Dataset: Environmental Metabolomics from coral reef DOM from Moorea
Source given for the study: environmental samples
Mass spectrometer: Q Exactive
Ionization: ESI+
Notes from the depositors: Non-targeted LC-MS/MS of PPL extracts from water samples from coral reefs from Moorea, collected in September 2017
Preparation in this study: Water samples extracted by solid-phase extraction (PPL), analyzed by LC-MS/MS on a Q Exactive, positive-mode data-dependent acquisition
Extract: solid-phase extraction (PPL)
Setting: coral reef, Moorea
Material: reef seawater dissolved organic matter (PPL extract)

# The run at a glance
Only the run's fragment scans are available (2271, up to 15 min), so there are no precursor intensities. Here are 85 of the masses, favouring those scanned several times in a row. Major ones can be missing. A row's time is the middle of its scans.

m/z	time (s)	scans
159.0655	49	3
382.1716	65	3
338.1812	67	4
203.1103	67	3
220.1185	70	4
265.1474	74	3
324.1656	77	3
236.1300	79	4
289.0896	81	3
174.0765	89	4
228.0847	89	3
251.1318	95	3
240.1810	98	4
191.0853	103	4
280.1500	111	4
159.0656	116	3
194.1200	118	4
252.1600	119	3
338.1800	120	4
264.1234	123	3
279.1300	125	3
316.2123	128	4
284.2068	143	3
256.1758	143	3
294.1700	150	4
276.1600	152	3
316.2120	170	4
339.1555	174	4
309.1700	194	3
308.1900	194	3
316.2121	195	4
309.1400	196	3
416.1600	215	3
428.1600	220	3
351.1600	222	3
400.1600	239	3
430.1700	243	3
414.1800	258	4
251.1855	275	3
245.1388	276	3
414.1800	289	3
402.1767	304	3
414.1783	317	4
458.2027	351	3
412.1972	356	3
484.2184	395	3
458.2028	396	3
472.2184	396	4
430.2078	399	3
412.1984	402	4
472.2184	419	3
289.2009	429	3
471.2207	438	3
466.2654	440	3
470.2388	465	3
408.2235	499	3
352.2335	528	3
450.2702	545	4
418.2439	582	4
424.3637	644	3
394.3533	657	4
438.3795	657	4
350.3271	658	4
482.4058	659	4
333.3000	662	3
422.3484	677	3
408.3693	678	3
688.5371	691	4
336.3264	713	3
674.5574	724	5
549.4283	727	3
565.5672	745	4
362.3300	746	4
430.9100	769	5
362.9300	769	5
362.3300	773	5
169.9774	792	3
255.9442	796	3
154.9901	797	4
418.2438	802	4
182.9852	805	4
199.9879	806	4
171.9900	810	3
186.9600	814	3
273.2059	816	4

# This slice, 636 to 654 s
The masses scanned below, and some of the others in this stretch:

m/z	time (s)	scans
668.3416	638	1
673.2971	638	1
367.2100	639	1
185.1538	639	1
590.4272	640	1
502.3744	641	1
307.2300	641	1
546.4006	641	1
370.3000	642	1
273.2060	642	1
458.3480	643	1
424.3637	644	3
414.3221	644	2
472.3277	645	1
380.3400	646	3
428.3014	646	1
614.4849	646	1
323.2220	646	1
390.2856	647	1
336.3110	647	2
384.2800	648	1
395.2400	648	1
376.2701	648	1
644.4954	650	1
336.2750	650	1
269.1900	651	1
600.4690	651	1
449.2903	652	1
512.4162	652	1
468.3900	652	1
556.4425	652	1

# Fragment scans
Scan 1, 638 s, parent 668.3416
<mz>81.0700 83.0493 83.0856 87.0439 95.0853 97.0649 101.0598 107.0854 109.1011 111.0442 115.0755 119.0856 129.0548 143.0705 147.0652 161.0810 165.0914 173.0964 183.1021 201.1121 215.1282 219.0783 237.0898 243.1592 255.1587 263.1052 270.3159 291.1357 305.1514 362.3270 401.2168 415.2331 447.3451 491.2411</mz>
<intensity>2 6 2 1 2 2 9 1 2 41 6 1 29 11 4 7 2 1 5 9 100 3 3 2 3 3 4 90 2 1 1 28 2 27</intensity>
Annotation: Tentative formulas, best first: C30H55NO13P+ 0.44; C35H51NNaO10+ 0.10. Low-mass fragments fit 161.0810 C7H13O4+, 143.0705 C7H11O3+, 129.0548 C6H9O3+, 115.0755 C6H11O2+, 111.0442 C6H7O2+, 101.0598 C5H9O2+, 83.0493 C5H7O+.

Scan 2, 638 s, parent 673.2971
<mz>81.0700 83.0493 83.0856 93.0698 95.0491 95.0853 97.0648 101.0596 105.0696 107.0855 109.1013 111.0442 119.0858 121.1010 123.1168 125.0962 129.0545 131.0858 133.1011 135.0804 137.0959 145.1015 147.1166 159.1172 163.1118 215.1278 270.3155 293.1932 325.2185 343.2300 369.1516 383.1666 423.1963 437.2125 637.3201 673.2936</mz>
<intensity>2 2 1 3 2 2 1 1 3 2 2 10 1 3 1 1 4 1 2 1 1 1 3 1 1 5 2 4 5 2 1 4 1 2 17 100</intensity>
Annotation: Mass differences fit HCl to 637.3201. Low-mass fragments fit 163.1118 C11H15O+, 159.1172 C12H15+, 147.1166 C11H15+, 145.1015 C11H13+, 137.0959 C9H13O+, 135.0804 C9H11O+, 133.1011 C10H13+, 131.0858 C10H11+, 129.0545 C6H9O3+, 125.0962 C8H13O+, 123.1168 C9H15+, 121.1010 C9H13+, 119.0858 C9H11+, 111.0442 C6H7O2+, 109.1013 C8H13+, 107.0855 C8H11+, 105.0696 C8H9+, 101.0596 C5H9O2+, 97.0648 C6H9O+, 95.0853 C7H11+, 95.0491 C6H7O+, 93.0698 C7H9+, 83.0856 C6H11+, 83.0493 C5H7O+, 81.0700 C6H9+.

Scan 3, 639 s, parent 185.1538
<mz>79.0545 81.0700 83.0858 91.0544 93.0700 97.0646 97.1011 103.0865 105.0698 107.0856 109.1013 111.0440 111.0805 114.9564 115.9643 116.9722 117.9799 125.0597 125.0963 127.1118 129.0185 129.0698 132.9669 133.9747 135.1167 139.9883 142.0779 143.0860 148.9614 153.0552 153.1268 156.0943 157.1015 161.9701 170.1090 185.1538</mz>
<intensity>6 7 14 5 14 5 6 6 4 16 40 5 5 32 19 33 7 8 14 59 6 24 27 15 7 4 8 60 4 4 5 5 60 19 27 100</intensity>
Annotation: Likely formula C11H20O2 ([M+H]+, ion C11H21O2+).

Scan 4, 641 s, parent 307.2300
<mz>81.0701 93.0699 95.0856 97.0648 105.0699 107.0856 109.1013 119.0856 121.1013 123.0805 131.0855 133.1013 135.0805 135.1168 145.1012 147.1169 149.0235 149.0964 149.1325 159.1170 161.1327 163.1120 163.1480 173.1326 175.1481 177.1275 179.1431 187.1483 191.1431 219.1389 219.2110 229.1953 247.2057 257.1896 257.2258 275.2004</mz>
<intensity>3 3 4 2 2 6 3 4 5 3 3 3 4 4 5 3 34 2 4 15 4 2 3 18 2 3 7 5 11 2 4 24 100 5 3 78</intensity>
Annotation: Low-mass fragments fit 107.0856 C8H11+.

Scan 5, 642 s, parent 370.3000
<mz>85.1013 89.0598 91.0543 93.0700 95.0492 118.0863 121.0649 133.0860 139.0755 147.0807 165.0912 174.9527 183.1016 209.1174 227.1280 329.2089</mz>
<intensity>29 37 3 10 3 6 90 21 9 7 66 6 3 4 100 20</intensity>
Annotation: Low-mass fragments fit 165.0912 C10H13O2+, 139.0755 C8H11O2+, 133.0860 C6H13O3+, 121.0649 C8H9O+, 118.0863 C5H12NO2+, 93.0700 C7H9+, 89.0598 C4H9O2+, 85.1013 C6H13+. Commonly read as 133.0860 (polyethylene glycol unit), 89.0598 (polyethylene glycol unit), though other structures fit.

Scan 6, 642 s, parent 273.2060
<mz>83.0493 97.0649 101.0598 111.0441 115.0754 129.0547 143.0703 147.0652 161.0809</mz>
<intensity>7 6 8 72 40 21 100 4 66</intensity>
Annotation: Likely formula C15H28O4 ([M+H]+, ion C15H29O4+). Class: Fatty Acyls.
Assigned peaks: 161.0809 C7H13O4+ | 143.0703 C7H11O3+ | 129.0547 C6H9O3+ | 115.0754 C6H11O2+ | 111.0441 C6H7O2+ | 101.0598 C5H9O2+ | 97.0649 C6H9O+ | 83.0493 C5H7O+

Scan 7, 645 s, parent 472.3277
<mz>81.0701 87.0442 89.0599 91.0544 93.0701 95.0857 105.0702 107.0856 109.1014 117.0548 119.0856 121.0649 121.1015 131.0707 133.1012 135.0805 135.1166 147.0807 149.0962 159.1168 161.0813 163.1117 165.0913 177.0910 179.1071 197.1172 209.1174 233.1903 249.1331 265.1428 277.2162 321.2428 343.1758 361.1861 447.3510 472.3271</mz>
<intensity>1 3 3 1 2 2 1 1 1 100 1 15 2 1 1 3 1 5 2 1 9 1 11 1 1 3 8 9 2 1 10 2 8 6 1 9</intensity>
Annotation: Likely formula C25H42O7 ([M+NH4]+, ion C25H46NO7+). Class: Benzene and substituted derivatives.
Structure candidates for C25H42O7 [M+NH4]+, most likely first: COC(=O)COCCOCCOCCOCCOc1ccc(C(C)(C)CC(C)(C)C)cc1 (in silico) (0.21) | CCCCCCCCc1ccc(OCCOCCOCCOCCOCC(=O)OC)cc1 (0.04) | not listed (0.75)
Assigned peaks: 472.3271 precursor | 343.1758 C17H27O7+ | 277.2162 C18H29O2+ | 233.1903 C16H25O+ | 209.1174 C12H17O3+ | 165.0913 C10H13O2+ | 161.0813 C7H13O4+ | 147.0807 C10H11O+ | 121.0649 C8H9O+ | 117.0548 C5H9O3+

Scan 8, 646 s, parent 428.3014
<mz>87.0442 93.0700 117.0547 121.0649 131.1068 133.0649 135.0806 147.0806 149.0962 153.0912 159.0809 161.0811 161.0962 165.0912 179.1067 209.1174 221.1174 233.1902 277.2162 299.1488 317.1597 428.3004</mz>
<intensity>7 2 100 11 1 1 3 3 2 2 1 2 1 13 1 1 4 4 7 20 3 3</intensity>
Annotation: Likely formula C23H38O6 ([M+NH4]+, ion C23H42NO6+). Class: Benzene and substituted derivatives.
Structure candidates for C23H38O6 [M+NH4]+, most likely first: COC(=O)COCCOCCOCCOc1ccc(C(C)(C)CC(C)(C)C)cc1 (in silico) (0.20) | CCCCCCCCc1ccc(OCCOCCOCCOCC(=O)OC)cc1 (0.04) | not listed (0.76)
Assigned peaks: 428.3004 precursor | 299.1488 C15H23O6+ | 277.2162 C18H29O2+ | 233.1902 C16H25O+ | 221.1174 C13H17O3+ | 165.0912 C10H13O2+ | 121.0649 C8H9O+ | 117.0547 C5H9O3+ | 87.0442 C4H7O2+

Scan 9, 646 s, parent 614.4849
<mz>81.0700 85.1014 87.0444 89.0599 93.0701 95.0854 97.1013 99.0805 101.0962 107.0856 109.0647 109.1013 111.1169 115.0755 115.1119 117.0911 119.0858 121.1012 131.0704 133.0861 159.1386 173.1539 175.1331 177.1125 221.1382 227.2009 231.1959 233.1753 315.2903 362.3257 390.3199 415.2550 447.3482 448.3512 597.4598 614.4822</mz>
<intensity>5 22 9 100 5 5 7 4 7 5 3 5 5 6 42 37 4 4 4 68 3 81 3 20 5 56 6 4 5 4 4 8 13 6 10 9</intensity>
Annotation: Likely formula C31H64O10 ([M+NH4]+, ion C31H68NO10+).
Structure candidates for C31H64O10 [M+NH4]+, most likely first: CCCCOCC(C)OCC(C)OCC(C)OCC(C)OCC(C)OCC(C)OCC(C)OCC(C)OCC(C)O (0.43) | CCCCOC(C)COC(C)COC(C)COC(C)COC(C)COC(C)COC(C)COC(C)COC(C)CO (0.14) | not listed (0.43)
Assigned peaks: 614.4822 precursor | 597.4598 C31H65O10+ (loss of NH3) | 415.2550 C18H39O10+ | 362.3257 C20H44NO4+ | 315.2903 C19H39O3+ | 233.1753 C12H25O4+ | 231.1959 C13H27O3+ | 227.2009 C14H27O2+ | 221.1382 C10H21O5+ | 177.1125 C8H17O4+ | 173.1539 C10H21O2+ | 133.0861 C6H13O3+ | 121.1012 C9H13+ | 117.0911 C6H13O2+ | 115.1119 C7H15O+ | 115.0755 C6H11O2+ | 111.1169 C8H15+ | 109.1013 C8H13+ | 107.0856 C8H11+ | 101.0962 C6H13O+ | 99.0805 C6H11O+ | 97.1013 C7H13+ | 95.0854 C7H11+ | 93.0701 C7H9+ | 89.0599 C4H9O2+ | 87.0444 C4H7O2+ | 85.1014 C6H13+ | 81.0700 C6H9+

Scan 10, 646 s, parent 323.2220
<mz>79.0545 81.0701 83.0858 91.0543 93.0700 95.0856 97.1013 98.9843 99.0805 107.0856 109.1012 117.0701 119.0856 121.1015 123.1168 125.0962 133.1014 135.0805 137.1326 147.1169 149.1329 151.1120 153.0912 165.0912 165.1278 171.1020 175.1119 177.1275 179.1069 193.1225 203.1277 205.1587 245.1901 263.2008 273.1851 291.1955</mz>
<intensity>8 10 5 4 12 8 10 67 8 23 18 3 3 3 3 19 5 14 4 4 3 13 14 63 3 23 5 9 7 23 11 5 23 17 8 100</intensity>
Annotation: Likely formula C19H30O4 ([M+H]+, ion C19H31O4+).
Assigned peaks: 291.1955 C18H27O3+ (loss of CH4O) | 273.1851 C18H25O2+ | 263.2008 C17H27O2+ (loss of C2H4O2) | 245.1901 C17H25O+ (loss of C2H6O3) | 205.1587 C14H21O+ | 203.1277 C10H19O4+ | 193.1225 C12H17O2+ | 179.1069 C11H15O2+ | 177.1275 C12H17O+ | 175.1119 C12H15O+ | 171.1020 C9H15O3+ | 165.0912 C10H13O2+ | 153.0912 C9H13O2+ | 151.1120 C10H15O+ | 147.1169 C11H15+ | 135.0805 C9H11O+ | 133.1014 C10H13+ | 125.0962 C8H13O+ | 109.1012 C8H13+ | 107.0856 C8H11+ | 99.0805 C6H11O+ | 97.1013 C7H13+ | 95.0856 C7H11+ | 93.0700 C7H9+ | 83.0858 C6H11+ | 81.0701 C6H9+ | 79.0545 C6H7+

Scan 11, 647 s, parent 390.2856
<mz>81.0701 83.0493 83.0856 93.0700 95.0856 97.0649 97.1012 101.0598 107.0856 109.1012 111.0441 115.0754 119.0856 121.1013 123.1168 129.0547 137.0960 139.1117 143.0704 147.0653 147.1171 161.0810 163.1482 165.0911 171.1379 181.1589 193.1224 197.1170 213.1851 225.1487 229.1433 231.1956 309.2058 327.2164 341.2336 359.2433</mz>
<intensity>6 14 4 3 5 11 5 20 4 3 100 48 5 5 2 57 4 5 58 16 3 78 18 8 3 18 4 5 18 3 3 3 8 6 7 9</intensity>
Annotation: Composition C20H40NO6+; not identified further. Class: Fatty Acyls.
Assigned peaks: 359.2433 C19H35O6+ (loss of CH5N) | 341.2336 C19H33O5+ | 327.2164 C18H31O5+ | 309.2058 C18H29O4+ | 213.1851 C13H25O2+ | 197.1170 C11H17O3+ | 193.1224 C12H17O2+ | 181.1589 C12H21O+ | 165.0911 C10H13O2+ | 163.1482 C12H19+ | 161.0810 C7H13O4+ | 147.0653 C6H11O4+ | 143.0704 C7H11O3+ | 139.1117 C9H15O+ | 129.0547 C6H9O3+ | 121.1013 C9H13+ | 119.0856 C9H11+ | 115.0754 C6H11O2+ | 111.0441 C6H7O2+ | 107.0856 C8H11+ | 101.0598 C5H9O2+ | 97.1012 C7H13+ | 97.0649 C6H9O+ | 95.0856 C7H11+ | 83.0493 C5H7O+ | 81.0701 C6H9+

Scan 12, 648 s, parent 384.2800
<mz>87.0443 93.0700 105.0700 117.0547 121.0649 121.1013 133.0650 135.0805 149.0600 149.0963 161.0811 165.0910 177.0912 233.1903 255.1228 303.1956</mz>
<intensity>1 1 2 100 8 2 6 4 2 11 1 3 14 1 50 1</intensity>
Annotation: Low-mass fragments fit 149.0963 C10H13O+, 121.0649 C8H9O+, 117.0547 C5H9O3+.

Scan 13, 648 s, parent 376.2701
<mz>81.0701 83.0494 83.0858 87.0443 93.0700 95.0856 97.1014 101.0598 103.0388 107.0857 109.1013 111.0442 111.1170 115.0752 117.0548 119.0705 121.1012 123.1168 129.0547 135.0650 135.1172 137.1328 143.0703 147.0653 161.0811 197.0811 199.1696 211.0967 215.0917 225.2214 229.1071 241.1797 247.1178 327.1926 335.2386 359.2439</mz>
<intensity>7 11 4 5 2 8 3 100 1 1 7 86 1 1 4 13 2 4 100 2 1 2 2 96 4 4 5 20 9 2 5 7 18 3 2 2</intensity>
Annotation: Likely formula C19H34O6 ([M+NH4]+, ion C19H38NO6+).
Assigned peaks: 247.1178 C11H19O6+ | 241.1797 C14H25O3+ | 199.1696 C12H23O2+ | 161.0811 C7H13O4+ | 147.0653 C6H11O4+ | 129.0547 C6H9O3+ | 123.1168 C9H15+ | 119.0705 C5H11O3+ | 111.0442 C6H7O2+ | 109.1013 C8H13+ | 101.0598 C5H9O2+ | 95.0856 C7H11+ | 87.0443 C4H7O2+ | 83.0494 C5H7O+ | 81.0701 C6H9+

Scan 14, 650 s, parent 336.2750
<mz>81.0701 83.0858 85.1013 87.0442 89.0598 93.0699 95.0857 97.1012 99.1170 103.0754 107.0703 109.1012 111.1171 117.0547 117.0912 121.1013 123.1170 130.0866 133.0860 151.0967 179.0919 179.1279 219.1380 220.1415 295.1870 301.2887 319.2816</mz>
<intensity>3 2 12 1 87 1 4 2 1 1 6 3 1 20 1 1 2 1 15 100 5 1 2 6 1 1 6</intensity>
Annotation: Likely formula C17H34O5 ([M+NH4]+, ion C17H38NO5+). Class: Carboxylic acids and derivatives.
Structure candidates for C17H34O5 [M+NH4]+, most likely first: CCCCCCCCCCOCCOCCOCCOC=O (in silico) (0.17) | not listed (0.83)
Assigned peaks: 179.0919 C7H15O5+ | 151.0967 C6H15O4+ | 117.0547 C5H9O3+ | 107.0703 C4H11O3+ | 85.1013 C6H13+

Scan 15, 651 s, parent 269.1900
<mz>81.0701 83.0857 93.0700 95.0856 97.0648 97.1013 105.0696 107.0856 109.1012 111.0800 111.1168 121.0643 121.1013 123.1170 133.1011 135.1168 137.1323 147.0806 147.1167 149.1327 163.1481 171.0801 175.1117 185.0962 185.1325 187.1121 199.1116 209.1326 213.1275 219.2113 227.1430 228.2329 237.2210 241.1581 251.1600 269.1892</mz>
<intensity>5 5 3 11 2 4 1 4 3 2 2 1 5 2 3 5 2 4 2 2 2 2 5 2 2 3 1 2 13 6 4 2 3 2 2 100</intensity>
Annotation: Composition C19H25O+; not identified further.
Assigned peaks: 269.1892 precursor | 241.1581 C17H21O+ (loss of C2H4) | 227.1430 C16H19O+ (loss of C3H6) | 213.1275 C15H17O+ (loss of C4H8) | 209.1326 C16H17+ (loss of C3H8O) | 199.1116 C14H15O+ (loss of C5H10) | 187.1121 C13H15O+ (loss of C6H10) | 185.1325 C14H17+ (loss of C5H8O) | 185.0962 C13H13O+ (loss of C6H12) | 175.1117 C12H15O+ (loss of C7H10) | 171.0801 C12H11O+ (loss of C7H14) | 163.1481 C12H19+ | 149.1327 C11H17+ | 147.1167 C11H15+ | 147.0806 C10H11O+ | 137.1323 C10H17+ | 135.1168 C10H15+ | 133.1011 C10H13+ | 123.1170 C9H15+ | 121.1013 C9H13+ | 121.0643 C8H9O+ | 111.1168 C8H15+ | 111.0800 C7H11O+ | 109.1012 C8H13+ | 107.0856 C8H11+ | 105.0696 C8H9+ | 97.1013 C7H13+ | 97.0648 C6H9O+ | 95.0856 C7H11+ | 93.0700 C7H9+ | 83.0857 C6H11+ | 81.0701 C6H9+

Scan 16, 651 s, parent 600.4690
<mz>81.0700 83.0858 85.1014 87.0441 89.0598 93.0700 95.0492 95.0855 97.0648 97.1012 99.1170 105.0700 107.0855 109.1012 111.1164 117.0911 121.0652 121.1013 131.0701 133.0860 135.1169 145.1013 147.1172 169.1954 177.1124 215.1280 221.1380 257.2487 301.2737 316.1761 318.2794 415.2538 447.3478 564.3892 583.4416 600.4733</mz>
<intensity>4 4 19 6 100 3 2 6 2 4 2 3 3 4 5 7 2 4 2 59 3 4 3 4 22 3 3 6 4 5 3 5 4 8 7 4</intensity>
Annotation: Likely formula C30H62O10 ([M+NH4]+, ion C30H66NO10+). Class: Organooxygen compounds.
Structure candidates for C30H62O10 [M+NH4]+, most likely first: CCCCCCCCCCOCC(C)OCC(C)OCCOCCOCCOCCOCCOCCOCCO (0.51) | Polidocanol, CCCCCCCCCCCCOCCOCCOCCOCCOCCOCCOCCOCCOCCO (0.03) | not listed (0.46)
Assigned peaks: 600.4733 precursor | 583.4416 C30H63O10+ (loss of NH3) | 415.2538 C18H39O10+ | 316.1761 C15H26NO6+ | 257.2487 C16H33O2+ | 177.1124 C8H17O4+ | 133.0860 C6H13O3+ | 121.1013 C9H13+ | 117.0911 C6H13O2+ | 111.1164 C8H15+ | 95.0855 C7H11+ | 89.0598 C4H9O2+ | 87.0441 C4H7O2+ | 85.1014 C6H13+ | 81.0700 C6H9+

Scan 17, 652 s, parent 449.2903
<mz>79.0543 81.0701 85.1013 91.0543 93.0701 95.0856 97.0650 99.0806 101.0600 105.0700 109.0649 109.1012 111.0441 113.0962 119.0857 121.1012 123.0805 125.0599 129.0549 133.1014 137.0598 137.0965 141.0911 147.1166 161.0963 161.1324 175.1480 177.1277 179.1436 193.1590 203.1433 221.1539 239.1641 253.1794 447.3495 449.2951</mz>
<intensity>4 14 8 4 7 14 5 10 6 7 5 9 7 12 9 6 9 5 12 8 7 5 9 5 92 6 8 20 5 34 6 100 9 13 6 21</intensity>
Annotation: Composition C26H41O6+; not identified further.
Assigned peaks: 449.2951 precursor | 253.1794 C15H25O3+ | 239.1641 C14H23O3+ | 221.1539 C14H21O2+ | 203.1433 C14H19O+ | 193.1590 C13H21O+ | 179.1436 C12H19O+ | 177.1277 C12H17O+ | 175.1480 C13H19+ | 161.1324 C12H17+ | 161.0963 C11H13O+ | 147.1166 C11H15+ | 141.0911 C8H13O2+ | 137.0965 C9H13O+ | 137.0598 C8H9O2+ | 133.1014 C10H13+ | 129.0549 C6H9O3+ | 125.0599 C7H9O2+ | 123.0805 C8H11O+ | 121.1012 C9H13+ | 119.0857 C9H11+ | 113.0962 C7H13O+ | 111.0441 C6H7O2+ | 109.1012 C8H13+ | 109.0649 C7H9O+ | 105.0700 C8H9+ | 101.0600 C5H9O2+ | 99.0806 C6H11O+ | 97.0650 C6H9O+ | 95.0856 C7H11+ | 93.0701 C7H9+ | 91.0543 C7H7+ | 85.1013 C6H13+ | 81.0701 C6H9+ | 79.0543 C6H7+

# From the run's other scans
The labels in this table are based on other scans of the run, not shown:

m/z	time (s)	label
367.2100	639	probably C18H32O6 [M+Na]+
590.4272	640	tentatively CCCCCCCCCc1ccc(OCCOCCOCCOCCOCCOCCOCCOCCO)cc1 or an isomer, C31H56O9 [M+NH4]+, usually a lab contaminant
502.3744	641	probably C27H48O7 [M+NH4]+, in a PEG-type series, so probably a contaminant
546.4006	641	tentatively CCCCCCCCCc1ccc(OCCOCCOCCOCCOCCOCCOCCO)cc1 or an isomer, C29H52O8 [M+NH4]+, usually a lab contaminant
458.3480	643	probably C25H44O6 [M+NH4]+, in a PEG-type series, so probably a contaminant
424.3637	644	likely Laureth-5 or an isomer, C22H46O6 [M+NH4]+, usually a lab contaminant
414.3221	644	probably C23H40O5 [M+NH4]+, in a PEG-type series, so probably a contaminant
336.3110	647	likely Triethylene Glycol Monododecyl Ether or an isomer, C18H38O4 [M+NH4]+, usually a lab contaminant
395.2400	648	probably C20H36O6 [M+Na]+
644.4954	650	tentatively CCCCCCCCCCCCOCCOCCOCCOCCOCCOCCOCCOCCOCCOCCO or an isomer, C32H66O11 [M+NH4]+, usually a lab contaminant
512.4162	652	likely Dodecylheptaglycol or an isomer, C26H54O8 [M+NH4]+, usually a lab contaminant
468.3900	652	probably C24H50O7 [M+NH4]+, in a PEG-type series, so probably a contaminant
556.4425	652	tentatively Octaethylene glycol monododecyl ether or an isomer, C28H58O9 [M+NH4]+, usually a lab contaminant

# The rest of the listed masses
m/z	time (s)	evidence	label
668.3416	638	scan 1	not assigned
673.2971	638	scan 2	not assigned
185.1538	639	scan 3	probably C11H20O2 [M+H]+
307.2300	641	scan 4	not assigned
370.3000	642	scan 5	not assigned
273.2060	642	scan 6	probably C15H28O4 [M+H]+
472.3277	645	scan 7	probably C25H42O7 [M+NH4]+
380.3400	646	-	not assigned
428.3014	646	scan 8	probably C23H38O6 [M+NH4]+
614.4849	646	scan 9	probably C31H64O10 [M+NH4]+, in a PEG-type series, so probably a contaminant
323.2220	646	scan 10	probably C19H30O4 [M+H]+
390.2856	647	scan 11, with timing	probably [M+NH4]+ of the molecule that gives 395.2400 (C20H36O6)
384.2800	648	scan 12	not assigned
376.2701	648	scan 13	probably C19H34O6 [M+NH4]+
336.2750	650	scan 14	probably C17H34O5 [M+NH4]+
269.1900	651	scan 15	C19H25O+
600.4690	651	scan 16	probably C30H62O10 [M+NH4]+, in a PEG-type series, so probably a contaminant
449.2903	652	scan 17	C26H41O6+

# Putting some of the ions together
- At 648 s, 2 masses probably come from one molecule, C20H36O6: 395.2400 [M+Na]+ and 390.2856 [M+NH4]+.